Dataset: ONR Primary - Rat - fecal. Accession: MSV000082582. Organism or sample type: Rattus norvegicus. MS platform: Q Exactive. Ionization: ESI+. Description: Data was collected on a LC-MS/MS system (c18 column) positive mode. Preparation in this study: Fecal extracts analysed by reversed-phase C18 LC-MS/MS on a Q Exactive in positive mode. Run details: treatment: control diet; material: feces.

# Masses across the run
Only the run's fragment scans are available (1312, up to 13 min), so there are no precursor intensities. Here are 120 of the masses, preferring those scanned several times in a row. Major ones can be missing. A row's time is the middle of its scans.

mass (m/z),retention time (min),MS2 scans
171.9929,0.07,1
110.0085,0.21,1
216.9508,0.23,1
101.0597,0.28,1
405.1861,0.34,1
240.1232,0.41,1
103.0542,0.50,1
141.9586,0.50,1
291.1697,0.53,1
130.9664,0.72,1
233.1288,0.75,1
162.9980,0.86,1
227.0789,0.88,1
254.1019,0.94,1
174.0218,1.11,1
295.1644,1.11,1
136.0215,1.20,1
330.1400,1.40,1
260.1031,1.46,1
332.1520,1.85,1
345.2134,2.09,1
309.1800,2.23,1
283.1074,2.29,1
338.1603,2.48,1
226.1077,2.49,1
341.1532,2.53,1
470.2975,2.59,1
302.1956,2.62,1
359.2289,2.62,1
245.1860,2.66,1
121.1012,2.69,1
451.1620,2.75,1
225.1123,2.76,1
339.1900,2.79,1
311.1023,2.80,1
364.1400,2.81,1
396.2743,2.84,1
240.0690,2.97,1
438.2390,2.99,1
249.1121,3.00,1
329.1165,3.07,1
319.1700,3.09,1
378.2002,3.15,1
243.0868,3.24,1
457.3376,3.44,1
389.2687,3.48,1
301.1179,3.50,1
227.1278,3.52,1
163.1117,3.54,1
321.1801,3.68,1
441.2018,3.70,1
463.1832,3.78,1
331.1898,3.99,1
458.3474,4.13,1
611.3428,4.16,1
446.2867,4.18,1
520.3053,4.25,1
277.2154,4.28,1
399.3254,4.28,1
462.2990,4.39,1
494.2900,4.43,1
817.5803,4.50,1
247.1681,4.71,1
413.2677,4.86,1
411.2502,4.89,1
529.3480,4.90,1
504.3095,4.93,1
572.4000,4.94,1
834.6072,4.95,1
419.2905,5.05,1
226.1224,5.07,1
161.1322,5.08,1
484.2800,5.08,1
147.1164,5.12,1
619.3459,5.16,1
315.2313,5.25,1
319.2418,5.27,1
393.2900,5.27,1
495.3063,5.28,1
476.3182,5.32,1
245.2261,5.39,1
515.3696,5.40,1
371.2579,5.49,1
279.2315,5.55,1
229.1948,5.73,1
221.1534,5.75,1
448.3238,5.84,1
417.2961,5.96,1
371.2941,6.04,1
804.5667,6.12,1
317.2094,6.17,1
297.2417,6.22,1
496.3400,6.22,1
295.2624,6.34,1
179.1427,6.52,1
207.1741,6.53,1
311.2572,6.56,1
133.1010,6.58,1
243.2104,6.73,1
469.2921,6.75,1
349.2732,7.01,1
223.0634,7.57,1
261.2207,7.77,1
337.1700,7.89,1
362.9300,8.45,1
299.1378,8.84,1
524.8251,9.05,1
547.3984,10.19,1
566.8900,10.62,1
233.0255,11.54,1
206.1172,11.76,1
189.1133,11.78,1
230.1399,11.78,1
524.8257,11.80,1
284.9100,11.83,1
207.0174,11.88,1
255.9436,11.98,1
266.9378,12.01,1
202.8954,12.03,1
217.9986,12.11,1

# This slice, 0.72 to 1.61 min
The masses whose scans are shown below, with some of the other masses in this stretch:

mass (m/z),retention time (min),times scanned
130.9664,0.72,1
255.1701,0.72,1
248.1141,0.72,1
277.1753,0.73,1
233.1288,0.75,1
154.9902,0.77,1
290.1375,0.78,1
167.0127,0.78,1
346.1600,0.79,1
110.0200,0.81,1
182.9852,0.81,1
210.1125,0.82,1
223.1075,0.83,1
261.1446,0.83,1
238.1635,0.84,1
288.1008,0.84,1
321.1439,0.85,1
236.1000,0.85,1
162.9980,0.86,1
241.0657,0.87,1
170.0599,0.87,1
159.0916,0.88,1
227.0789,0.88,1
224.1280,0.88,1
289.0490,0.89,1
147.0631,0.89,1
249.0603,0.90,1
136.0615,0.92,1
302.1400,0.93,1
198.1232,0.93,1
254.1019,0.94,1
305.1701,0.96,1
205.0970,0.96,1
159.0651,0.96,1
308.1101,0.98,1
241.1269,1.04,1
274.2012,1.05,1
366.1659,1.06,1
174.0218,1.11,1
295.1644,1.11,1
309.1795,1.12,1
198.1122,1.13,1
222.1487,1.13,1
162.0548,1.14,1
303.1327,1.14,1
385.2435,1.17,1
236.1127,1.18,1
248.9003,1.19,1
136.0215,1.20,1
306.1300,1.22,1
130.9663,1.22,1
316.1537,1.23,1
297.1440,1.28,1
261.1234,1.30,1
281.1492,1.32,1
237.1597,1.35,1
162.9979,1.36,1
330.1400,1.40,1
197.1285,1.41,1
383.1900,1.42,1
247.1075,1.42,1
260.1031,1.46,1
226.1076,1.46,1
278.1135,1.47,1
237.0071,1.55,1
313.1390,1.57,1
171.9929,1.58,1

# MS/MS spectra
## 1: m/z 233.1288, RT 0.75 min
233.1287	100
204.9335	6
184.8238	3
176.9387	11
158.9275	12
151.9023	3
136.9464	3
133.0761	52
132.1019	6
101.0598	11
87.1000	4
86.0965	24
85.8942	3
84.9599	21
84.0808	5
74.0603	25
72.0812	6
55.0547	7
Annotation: Tentative composition C13H17N2O2+. Estimated probability 0.75.
Peak formulas, by exact mass:
- 233.1287 C13H17N2O2+ precursor
- 133.0761 C8H9N2+
- 101.0598 C5H9O2+
- 86.0965 C5H12N+
- 84.0808 C5H10N+
- 74.0603 C3H8NO+
- 72.0812 C4H10N+
- 55.0547 C4H7+

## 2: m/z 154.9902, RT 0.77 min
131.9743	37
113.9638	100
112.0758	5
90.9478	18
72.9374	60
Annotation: Reads as inorganic or metal-containing ion. Estimated probability 0.80.

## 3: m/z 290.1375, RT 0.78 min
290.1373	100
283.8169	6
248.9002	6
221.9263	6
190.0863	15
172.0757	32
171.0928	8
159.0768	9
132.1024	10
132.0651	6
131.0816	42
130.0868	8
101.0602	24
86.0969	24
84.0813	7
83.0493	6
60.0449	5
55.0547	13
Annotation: Tentative composition C16H20NO4+. This scan alone may not settle the call. Estimated probability 0.72.
Peak formulas, by exact mass:
- 290.1373 C16H20NO4+ precursor
- 190.0863 C11H12NO2+
- 172.0757 C11H10NO+
- 132.1024 C6H14NO2+
- 132.0651 C5H10NO3+
- 130.0868 C6H12NO2+
- 101.0602 C5H9O2+
- 86.0969 C5H12N+
- 84.0813 C5H10N+
- 83.0493 C5H7O+
- 60.0449 C2H6NO+
- 55.0547 C4H7+

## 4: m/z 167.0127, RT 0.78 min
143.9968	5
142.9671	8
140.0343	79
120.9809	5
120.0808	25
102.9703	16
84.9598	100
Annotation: Likely calcium adduct ion: CaC5H7N2O2+. Estimated probability 0.86.

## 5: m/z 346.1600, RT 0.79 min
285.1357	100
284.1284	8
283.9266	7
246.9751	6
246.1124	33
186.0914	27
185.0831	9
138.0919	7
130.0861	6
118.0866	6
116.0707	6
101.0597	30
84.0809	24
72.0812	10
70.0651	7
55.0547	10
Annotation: Low-mass fragments fit 138.0919 C8H12NO+, 118.0866 C5H12NO2+, 116.0707 C5H10NO2+, 101.0597 C5H9O2+, 84.0809 C5H10N+, 72.0812 C4H10N+, 70.0651 C4H8N+, 55.0547 C4H7+.

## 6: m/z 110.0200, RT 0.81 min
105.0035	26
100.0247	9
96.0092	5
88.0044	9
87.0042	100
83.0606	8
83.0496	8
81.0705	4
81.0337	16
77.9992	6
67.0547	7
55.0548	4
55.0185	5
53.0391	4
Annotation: Reads as inorganic or metal-containing ion. This scan alone may not settle the call. Estimated probability 0.90.

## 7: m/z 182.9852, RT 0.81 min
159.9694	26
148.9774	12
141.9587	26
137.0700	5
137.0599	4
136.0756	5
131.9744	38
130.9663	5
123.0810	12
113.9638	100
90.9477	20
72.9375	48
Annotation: Reads as inorganic or metal-containing ion. Estimated probability 0.80.

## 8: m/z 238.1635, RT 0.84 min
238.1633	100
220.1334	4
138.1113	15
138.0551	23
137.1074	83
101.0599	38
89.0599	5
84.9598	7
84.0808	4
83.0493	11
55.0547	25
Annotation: Tentative composition C13H21N2O2+. The selected precursor is its M+1 isotope peak. Estimated probability 0.79.

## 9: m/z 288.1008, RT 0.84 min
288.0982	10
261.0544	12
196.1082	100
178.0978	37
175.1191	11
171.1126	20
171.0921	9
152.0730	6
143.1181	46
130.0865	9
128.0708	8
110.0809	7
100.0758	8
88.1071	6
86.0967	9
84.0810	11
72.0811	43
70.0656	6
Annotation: Tentative formulas, best first: C11H18N3O4S+ 0.65. If right, neutral C11H17N3O4S, [M+H]+. Under C11H18N3O4S+: fragment formulas: 196.1082 C9H14N3O2+, 178.0978 C9H12N3O+, 171.1126 C8H15N2O2+, 143.1181 C7H15N2O+, 130.0865 C6H12NO2+, 128.0708 C6H10NO2+, 100.0758 C5H10NO+, 86.0967 C5H12N+, 84.0810 C5H10N+, 72.0811 C4H10N+, 70.0656 C4H8N+.

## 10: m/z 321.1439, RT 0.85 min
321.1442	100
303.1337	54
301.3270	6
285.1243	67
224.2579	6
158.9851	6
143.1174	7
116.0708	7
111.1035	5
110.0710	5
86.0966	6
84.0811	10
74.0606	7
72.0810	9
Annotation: Ion C16H21N2O5+, likely [M+H]+ of C16H20N2O5; structure open. Estimated probability 0.79.
Peak formulas, by exact mass:
- 321.1442 C16H21N2O5+ precursor
- 303.1337 C16H19N2O4+ (loss of H2O)
- 285.1243 C16H17N2O3+ (loss of 2 H2O)
- 143.1174 C7H15N2O+
- 116.0708 C5H10NO2+
- 86.0966 C5H12N+
- 84.0811 C5H10N+
- 74.0606 C3H8NO+
- 72.0810 C4H10N+
Chance of each structure for C16H20N2O5 [M+H]+:
- 33% Cc1ncc(CO)c(Cc2nc(C)c(O)c(CO)c2CO)c1O
- 13% CC1=C(O)C(=CO)C(CO)=CN1Cc1cnc(C)c(O)c1CO
- 8% Cc1ncc(CO)c(CO)c1Oc1c(C)ncc(CO)c1CO
- 4% Cc1ncc(Cc2nc(C)c(O)c(CO)c2CO)c(CO)c1O
- 3% Cc1ncc(COCc2c(CO)cnc(C)c2O)c(CO)c1O
- 39% none of these

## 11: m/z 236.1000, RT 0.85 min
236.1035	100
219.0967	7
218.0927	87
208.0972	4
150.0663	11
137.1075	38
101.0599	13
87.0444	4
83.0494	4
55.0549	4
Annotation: Tentative composition C11H14N3O3+. Estimated probability 0.69.
Peak formulas, by exact mass:
- 236.1035 C11H14N3O3+ precursor
- 218.0927 C11H12N3O2+ (loss of H2O)
- 150.0663 C7H8N3O+ (loss of C4H6O2)
- 137.1075 C8H13N2+ (loss of C3HNO3)
- 101.0599 C5H9O2+
- 87.0444 C4H7O2+
- 83.0494 C5H7O+
- 55.0549 C4H7+

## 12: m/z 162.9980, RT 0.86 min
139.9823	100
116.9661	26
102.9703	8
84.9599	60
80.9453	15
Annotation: Reads as inorganic or metal-containing ion. Estimated probability 0.80.

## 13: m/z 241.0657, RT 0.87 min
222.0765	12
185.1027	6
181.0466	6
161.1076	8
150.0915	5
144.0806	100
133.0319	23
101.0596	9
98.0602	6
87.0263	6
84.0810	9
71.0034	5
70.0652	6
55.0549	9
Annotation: Low-mass fragments fit 161.1076 C10H13N2+, 150.0915 C9H12NO+, 144.0806 C10H10N+, 98.0602 C5H8NO+, 84.0810 C5H10N+, 70.0652 C4H8N+, 55.0549 C4H7+.

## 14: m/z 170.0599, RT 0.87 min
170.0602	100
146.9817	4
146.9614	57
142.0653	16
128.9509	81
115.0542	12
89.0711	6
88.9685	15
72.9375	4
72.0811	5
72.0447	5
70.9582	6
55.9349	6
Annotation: The ion is C11H8NO+. May be an in-source fragment. Much of the strong signal is not assigned to this ion.

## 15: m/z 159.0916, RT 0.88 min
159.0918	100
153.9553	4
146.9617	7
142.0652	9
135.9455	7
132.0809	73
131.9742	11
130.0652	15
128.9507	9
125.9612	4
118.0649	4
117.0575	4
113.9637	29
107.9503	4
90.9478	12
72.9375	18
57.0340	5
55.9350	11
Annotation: The ion is C10H11N2+. Estimated probability 0.96.
Peak formulas, by exact mass:
- 159.0918 C10H11N2+ precursor
- 142.0652 C10H8N+ (loss of NH3)
- 132.0809 C9H10N+ (loss of HCN)
- 130.0652 C9H8N+ (loss of CH3N)
- 118.0649 C8H8N+ (loss of C2H3N)

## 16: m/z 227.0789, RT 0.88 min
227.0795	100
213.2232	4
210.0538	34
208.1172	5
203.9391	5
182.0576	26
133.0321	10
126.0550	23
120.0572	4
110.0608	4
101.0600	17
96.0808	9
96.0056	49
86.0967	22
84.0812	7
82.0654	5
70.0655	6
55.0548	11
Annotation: [M+Na]+ of C11H12N2O2, probably Tryptophan, NC(Cc1c[nH]c2ccccc12)C(=O)O. Estimated probability 0.82. Likely class: Indoles and derivatives.
Peak formulas, by exact mass:
- 227.0795 C11H12N2NaO2+ precursor
- 182.0576 C10H9NNaO+ (loss of CH3NO)
- 126.0550 C6H8NO2+
- 110.0608 C6H8NO+
- 101.0600 C5H9O2+
- 96.0808 C6H10N+
- 96.0056 C2H3NNaO2+
- 84.0812 C5H10N+
- 82.0654 C5H8N+
- 70.0655 C4H8N+
- 55.0548 C4H7+
Chance of each structure for C11H12N2O2 [M+Na]+:
- 82% Tryptophan, NC(Cc1c[nH]c2ccccc12)C(=O)O
- 18% none of these

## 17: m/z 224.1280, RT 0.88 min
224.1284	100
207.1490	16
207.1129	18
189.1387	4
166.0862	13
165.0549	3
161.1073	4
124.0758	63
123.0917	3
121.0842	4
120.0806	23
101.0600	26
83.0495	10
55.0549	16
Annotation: The ion is C12H18NO3+. This scan alone may not settle the call. Estimated probability 0.93.
Peak formulas, by exact mass:
- 224.1284 C12H18NO3+ precursor
- 166.0862 C9H12NO2+ (loss of C3H6O)
- 165.0549 C9H9O3+ (loss of C3H9N)
- 124.0758 C7H10NO+
- 120.0806 C8H10N+
- 101.0600 C5H9O2+
- 83.0495 C5H7O+
- 55.0549 C4H7+

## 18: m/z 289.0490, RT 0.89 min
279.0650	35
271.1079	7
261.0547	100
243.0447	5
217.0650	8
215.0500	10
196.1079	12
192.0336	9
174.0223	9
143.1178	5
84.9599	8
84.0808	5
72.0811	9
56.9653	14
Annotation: Losses from the precursor: CO to 261.0547, C2H2O3 to 215.0500. Low-mass fragments fit 72.0811 C4H10N+.

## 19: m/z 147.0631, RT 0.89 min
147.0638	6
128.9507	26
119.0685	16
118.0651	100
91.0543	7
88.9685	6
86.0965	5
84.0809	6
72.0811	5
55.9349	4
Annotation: The ion is C9H8NO+. Estimated probability 0.97. Likely class: Indoles and derivatives. The selected precursor is its M+1 isotope peak.

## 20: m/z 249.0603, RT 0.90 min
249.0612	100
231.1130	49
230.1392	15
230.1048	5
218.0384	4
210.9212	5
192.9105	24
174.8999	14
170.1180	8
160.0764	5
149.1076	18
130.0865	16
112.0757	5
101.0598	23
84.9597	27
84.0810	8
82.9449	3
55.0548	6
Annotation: Elutes with scan 16, and the two masses fit one molecule, C11H12N2O2, as [M+Na]+ there and [M+2Na-H]+ here. Without that clue: Low-mass fragments fit 101.0598 C5H9O2+, 55.0548 C4H7+.

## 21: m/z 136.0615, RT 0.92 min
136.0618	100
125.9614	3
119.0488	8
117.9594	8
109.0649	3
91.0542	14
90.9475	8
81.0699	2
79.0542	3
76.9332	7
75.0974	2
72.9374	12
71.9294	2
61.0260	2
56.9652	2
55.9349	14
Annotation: Tentative composition C5H6N5+.

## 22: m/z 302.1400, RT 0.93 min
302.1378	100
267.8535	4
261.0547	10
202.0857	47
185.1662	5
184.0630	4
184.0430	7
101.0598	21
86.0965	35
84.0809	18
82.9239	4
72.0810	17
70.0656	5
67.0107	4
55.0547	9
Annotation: Tentative composition C17H20NO4+. This scan alone may not settle the call. Estimated probability 0.68.
Peak formulas, by exact mass:
- 302.1378 C17H20NO4+ precursor
- 202.0857 C12H12NO2+
- 101.0598 C5H9O2+
- 86.0965 C5H12N+
- 84.0809 C5H10N+
- 72.0810 C4H10N+
- 70.0656 C4H8N+
- 55.0547 C4H7+

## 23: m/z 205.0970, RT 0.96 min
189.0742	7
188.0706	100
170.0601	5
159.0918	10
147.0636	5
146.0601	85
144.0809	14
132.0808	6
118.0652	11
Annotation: Elutes with scan 16, and together they fit one molecule, C11H12N2O2, as [M+Na]+ there and [M+H]+ here. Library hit: Tryptophan; C11H12N2O2; [M+H]+; NC(Cc1c[nH]c2ccccc12)C(=O)O. Could also be O=C(O)CNCc1c[nH]c2ccccc12. Compound class: Organoheterocyclic compounds > Indoles and derivatives.
Peak formulas, by exact mass:
- 188.0706 C11H10NO2+ (loss of NH3)
- 170.0601 C11H8NO+ (loss of H2O + NH3)
- 159.0918 C10H11N2+ (loss of CH2O2)
- 146.0601 C9H8NO+ (loss of C2H5NO)
- 144.0809 C10H10N+ (loss of CH3NO2)
- 132.0808 C9H10N+ (loss of C2H3NO2)
- 118.0652 C8H8N+ (loss of C3H5NO2)

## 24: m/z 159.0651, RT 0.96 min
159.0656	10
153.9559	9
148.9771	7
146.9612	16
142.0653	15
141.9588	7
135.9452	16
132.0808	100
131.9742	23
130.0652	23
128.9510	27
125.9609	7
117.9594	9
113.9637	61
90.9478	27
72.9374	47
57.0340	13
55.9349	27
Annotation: Tentative composition C7H11O4+. Much of the strong signal is not assigned to this ion.

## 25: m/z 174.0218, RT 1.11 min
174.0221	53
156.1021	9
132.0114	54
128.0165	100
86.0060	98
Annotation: Ion C6H8NO3S+, likely [M+H]+ of C6H7NO3S; structure open. Estimated probability 0.77.
Peak formulas, by exact mass:
- 174.0221 C6H8NO3S+ precursor
- 132.0114 C4H6NO2S+ (loss of C2H2O)
- 128.0165 C5H6NOS+ (loss of CH2O2)
- 86.0060 C3H4NS+ (loss of C3H4O3)
Chance of each structure for C6H7NO3S [M+H]+:
- 21% CC(=O)C1=NC(C(=O)O)CS1 (in silico)
- 7% 7-oxo-4-thia-1-azabicyclo[3.2.0]heptane-2-carboxylic acid, O=C(O)C1CSC2CC(=O)N21
- 72% none of these

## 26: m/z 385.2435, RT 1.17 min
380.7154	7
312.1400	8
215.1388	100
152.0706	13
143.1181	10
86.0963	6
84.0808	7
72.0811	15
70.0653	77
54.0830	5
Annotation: Ion C18H33N4O5+, likely [M+H]+ of C18H32N4O5; structure open. Estimated probability 0.98. Likely class: Polypeptides.
Peak formulas, by exact mass:
- 215.1388 C10H19N2O3+
- 152.0706 C8H10NO2+
- 143.1181 C7H15N2O+
- 86.0963 C5H12N+
- 84.0808 C5H10N+
- 72.0811 C4H10N+
- 70.0653 C4H8N+
Chance of each structure for C18H32N4O5 [M+H]+:
- 13% CCC(C)C(NC(=O)CN)C(=O)N1CCCC1C(=O)NC(C(=O)O)C(C)C (in silico)
- 5% CC(C)CC(NC(=O)CN)C(=O)N1CCCC1C(=O)NC(C(=O)O)C(C)C (in silico)
- 82% none of these

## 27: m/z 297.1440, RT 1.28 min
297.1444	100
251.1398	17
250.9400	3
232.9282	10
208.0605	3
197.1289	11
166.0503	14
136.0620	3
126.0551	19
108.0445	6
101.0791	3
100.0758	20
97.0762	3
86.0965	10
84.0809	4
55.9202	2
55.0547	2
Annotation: Tentative composition C14H21N2O5+. Estimated probability 0.66.
Peak formulas, by exact mass:
- 297.1444 C14H21N2O5+ precursor
- 251.1398 C13H19N2O3+ (loss of CH2O2)
- 208.0605 C10H10NO4+ (loss of C4H11NO)
- 197.1289 C10H17N2O2+
- 166.0503 C8H8NO3+
- 126.0551 C6H8NO2+
- 108.0445 C6H6NO+
- 100.0758 C5H10NO+
- 97.0762 C5H9N2+
- 86.0965 C5H12N+
- 84.0809 C5H10N+
- 55.0547 C4H7+

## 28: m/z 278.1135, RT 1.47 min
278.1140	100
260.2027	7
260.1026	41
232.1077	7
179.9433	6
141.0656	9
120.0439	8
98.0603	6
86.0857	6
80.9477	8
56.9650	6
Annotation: Ion C13H16N3O4+, likely [M+H]+ of C13H15N3O4; structure open. Estimated probability 0.71.
Peak formulas, by exact mass:
- 278.1140 C13H16N3O4+ precursor
- 260.1026 C13H14N3O3+ (loss of H2O)
- 232.1077 C12H14N3O2+ (loss of CH2O2)
- 141.0656 C6H9N2O2+
- 120.0439 C7H6NO+
- 98.0603 C5H8NO+
Chance of each structure for C13H15N3O4 [M+H]+:
- 30% CC(C)CCc1cc(C(=O)O)nc2nc(O)[nH]c(=O)c12
- 70% none of these

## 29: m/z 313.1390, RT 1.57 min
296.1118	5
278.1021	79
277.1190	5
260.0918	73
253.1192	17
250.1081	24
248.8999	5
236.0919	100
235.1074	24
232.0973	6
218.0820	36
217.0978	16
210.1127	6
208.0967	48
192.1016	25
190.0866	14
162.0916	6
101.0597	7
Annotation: Ion C14H21N2O6+, likely [M+H]+ of C14H20N2O6; structure open. Estimated probability 0.84.
Peak formulas, by exact mass:
- 296.1118 C14H18NO6+ (loss of NH3)
- 278.1021 C14H16NO5+ (loss of H2O + NH3)
- 277.1190 C14H17N2O4+ (loss of 2 H2O)
- 260.0918 C14H14NO4+ (loss of 2 H2O + NH3)
- 253.1192 C12H17N2O4+ (loss of C2H4O2)
- 250.1081 C13H16NO4+ (loss of CH5NO2)
- 236.0919 C12H14NO4+ (loss of C2H7NO2)
- 235.1074 C12H15N2O3+ (loss of C2H6O3)
- 232.0973 C13H14NO3+
- 218.0820 C12H12NO3+
- 217.0978 C12H13N2O2+
- 210.1127 C11H16NO3+
- 208.0967 C11H14NO3+
- 192.1016 C11H14NO2+
- 190.0866 C11H12NO2+
- 162.0916 C10H12NO+
- 101.0597 C5H9O2+

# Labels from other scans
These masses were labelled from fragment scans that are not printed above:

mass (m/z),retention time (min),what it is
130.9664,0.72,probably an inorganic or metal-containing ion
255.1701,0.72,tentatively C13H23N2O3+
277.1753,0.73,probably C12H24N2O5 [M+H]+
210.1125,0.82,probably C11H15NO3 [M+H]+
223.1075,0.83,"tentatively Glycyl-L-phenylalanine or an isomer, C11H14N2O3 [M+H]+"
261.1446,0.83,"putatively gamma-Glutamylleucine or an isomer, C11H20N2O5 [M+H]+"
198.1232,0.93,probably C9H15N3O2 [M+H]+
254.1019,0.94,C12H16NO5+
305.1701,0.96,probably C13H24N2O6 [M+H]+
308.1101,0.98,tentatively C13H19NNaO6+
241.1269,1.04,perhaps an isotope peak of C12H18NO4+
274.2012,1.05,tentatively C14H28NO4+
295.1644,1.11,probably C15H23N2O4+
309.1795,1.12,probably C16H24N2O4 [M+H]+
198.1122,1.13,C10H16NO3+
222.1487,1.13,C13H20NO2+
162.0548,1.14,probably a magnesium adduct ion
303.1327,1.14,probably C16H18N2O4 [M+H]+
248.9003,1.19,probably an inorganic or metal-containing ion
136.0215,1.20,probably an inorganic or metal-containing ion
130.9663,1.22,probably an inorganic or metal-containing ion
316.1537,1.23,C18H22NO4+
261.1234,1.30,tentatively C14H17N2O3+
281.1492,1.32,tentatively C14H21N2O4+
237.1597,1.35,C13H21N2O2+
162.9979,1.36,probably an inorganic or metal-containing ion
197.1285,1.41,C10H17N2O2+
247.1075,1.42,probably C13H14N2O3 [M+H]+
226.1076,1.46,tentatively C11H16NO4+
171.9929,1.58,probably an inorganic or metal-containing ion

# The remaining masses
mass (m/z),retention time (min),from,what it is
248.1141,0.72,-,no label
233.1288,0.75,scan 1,tentatively C13H17N2O2+
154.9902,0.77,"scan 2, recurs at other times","probably an inorganic or metal-containing ion (perhaps background, or a peak's tail)"
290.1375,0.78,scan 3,tentatively C16H20NO4+
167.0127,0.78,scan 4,probably a calcium adduct ion
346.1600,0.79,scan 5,no label
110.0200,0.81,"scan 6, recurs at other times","probably an inorganic or metal-containing ion (perhaps background, or a peak's tail)"
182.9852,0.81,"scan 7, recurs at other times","probably an inorganic or metal-containing ion (perhaps background, or a peak's tail)"
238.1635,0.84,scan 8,perhaps an isotope peak of C13H21N2O2+
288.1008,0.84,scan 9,no label
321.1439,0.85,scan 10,probably C16H20N2O5 [M+H]+
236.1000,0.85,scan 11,tentatively C11H14N3O3+
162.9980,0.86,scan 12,probably an inorganic or metal-containing ion
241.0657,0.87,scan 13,no label
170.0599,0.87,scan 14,probably C11H8NO+ (the spectrum may be mixed)
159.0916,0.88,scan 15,C10H11N2+
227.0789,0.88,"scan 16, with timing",probably [M+Na]+ of the molecule that gives 205.0970 (putatively Tryptophan or an isomer)
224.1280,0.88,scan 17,probably C12H18NO3+
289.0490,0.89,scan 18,no label
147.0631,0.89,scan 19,perhaps an isotope peak of C9H8NO+
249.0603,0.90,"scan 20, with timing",probably [M+2Na-H]+ of the molecule that gives 205.0970 (putatively Tryptophan or an isomer)
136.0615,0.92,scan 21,tentatively C5H6N5+
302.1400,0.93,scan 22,tentatively C17H20NO4+
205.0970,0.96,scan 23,"putatively Tryptophan or an isomer, C11H12N2O2 [M+H]+"
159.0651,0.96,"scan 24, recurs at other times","tentatively C7H11O4+ (the spectrum may be mixed) (perhaps background, or a peak's tail)"
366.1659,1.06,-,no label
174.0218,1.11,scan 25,probably C6H7NO3S [M+H]+
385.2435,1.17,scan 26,probably C18H32N4O5 [M+H]+
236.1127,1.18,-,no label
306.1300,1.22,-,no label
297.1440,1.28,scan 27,tentatively C14H21N2O5+
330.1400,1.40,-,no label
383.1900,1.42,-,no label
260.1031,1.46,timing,probably [M+H-H2O]+ of the molecule that gives 278.1135 (C13H15N3O4)
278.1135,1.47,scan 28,probably C13H15N3O4 [M+H]+
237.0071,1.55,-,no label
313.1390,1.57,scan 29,probably C14H20N2O6 [M+H]+

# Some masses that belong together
- At 0.96 min, 3 masses probably come from one molecule, putatively Tryptophan or an isomer (C11H12N2O2): 205.0970 [M+H]+, 227.0789 [M+Na]+ and 249.0603 [M+2Na-H]+.
- At 1.47 min, 2 masses probably come from one molecule, C13H15N3O4: 278.1135 [M+H]+ and 260.1031 [M+H-H2O]+.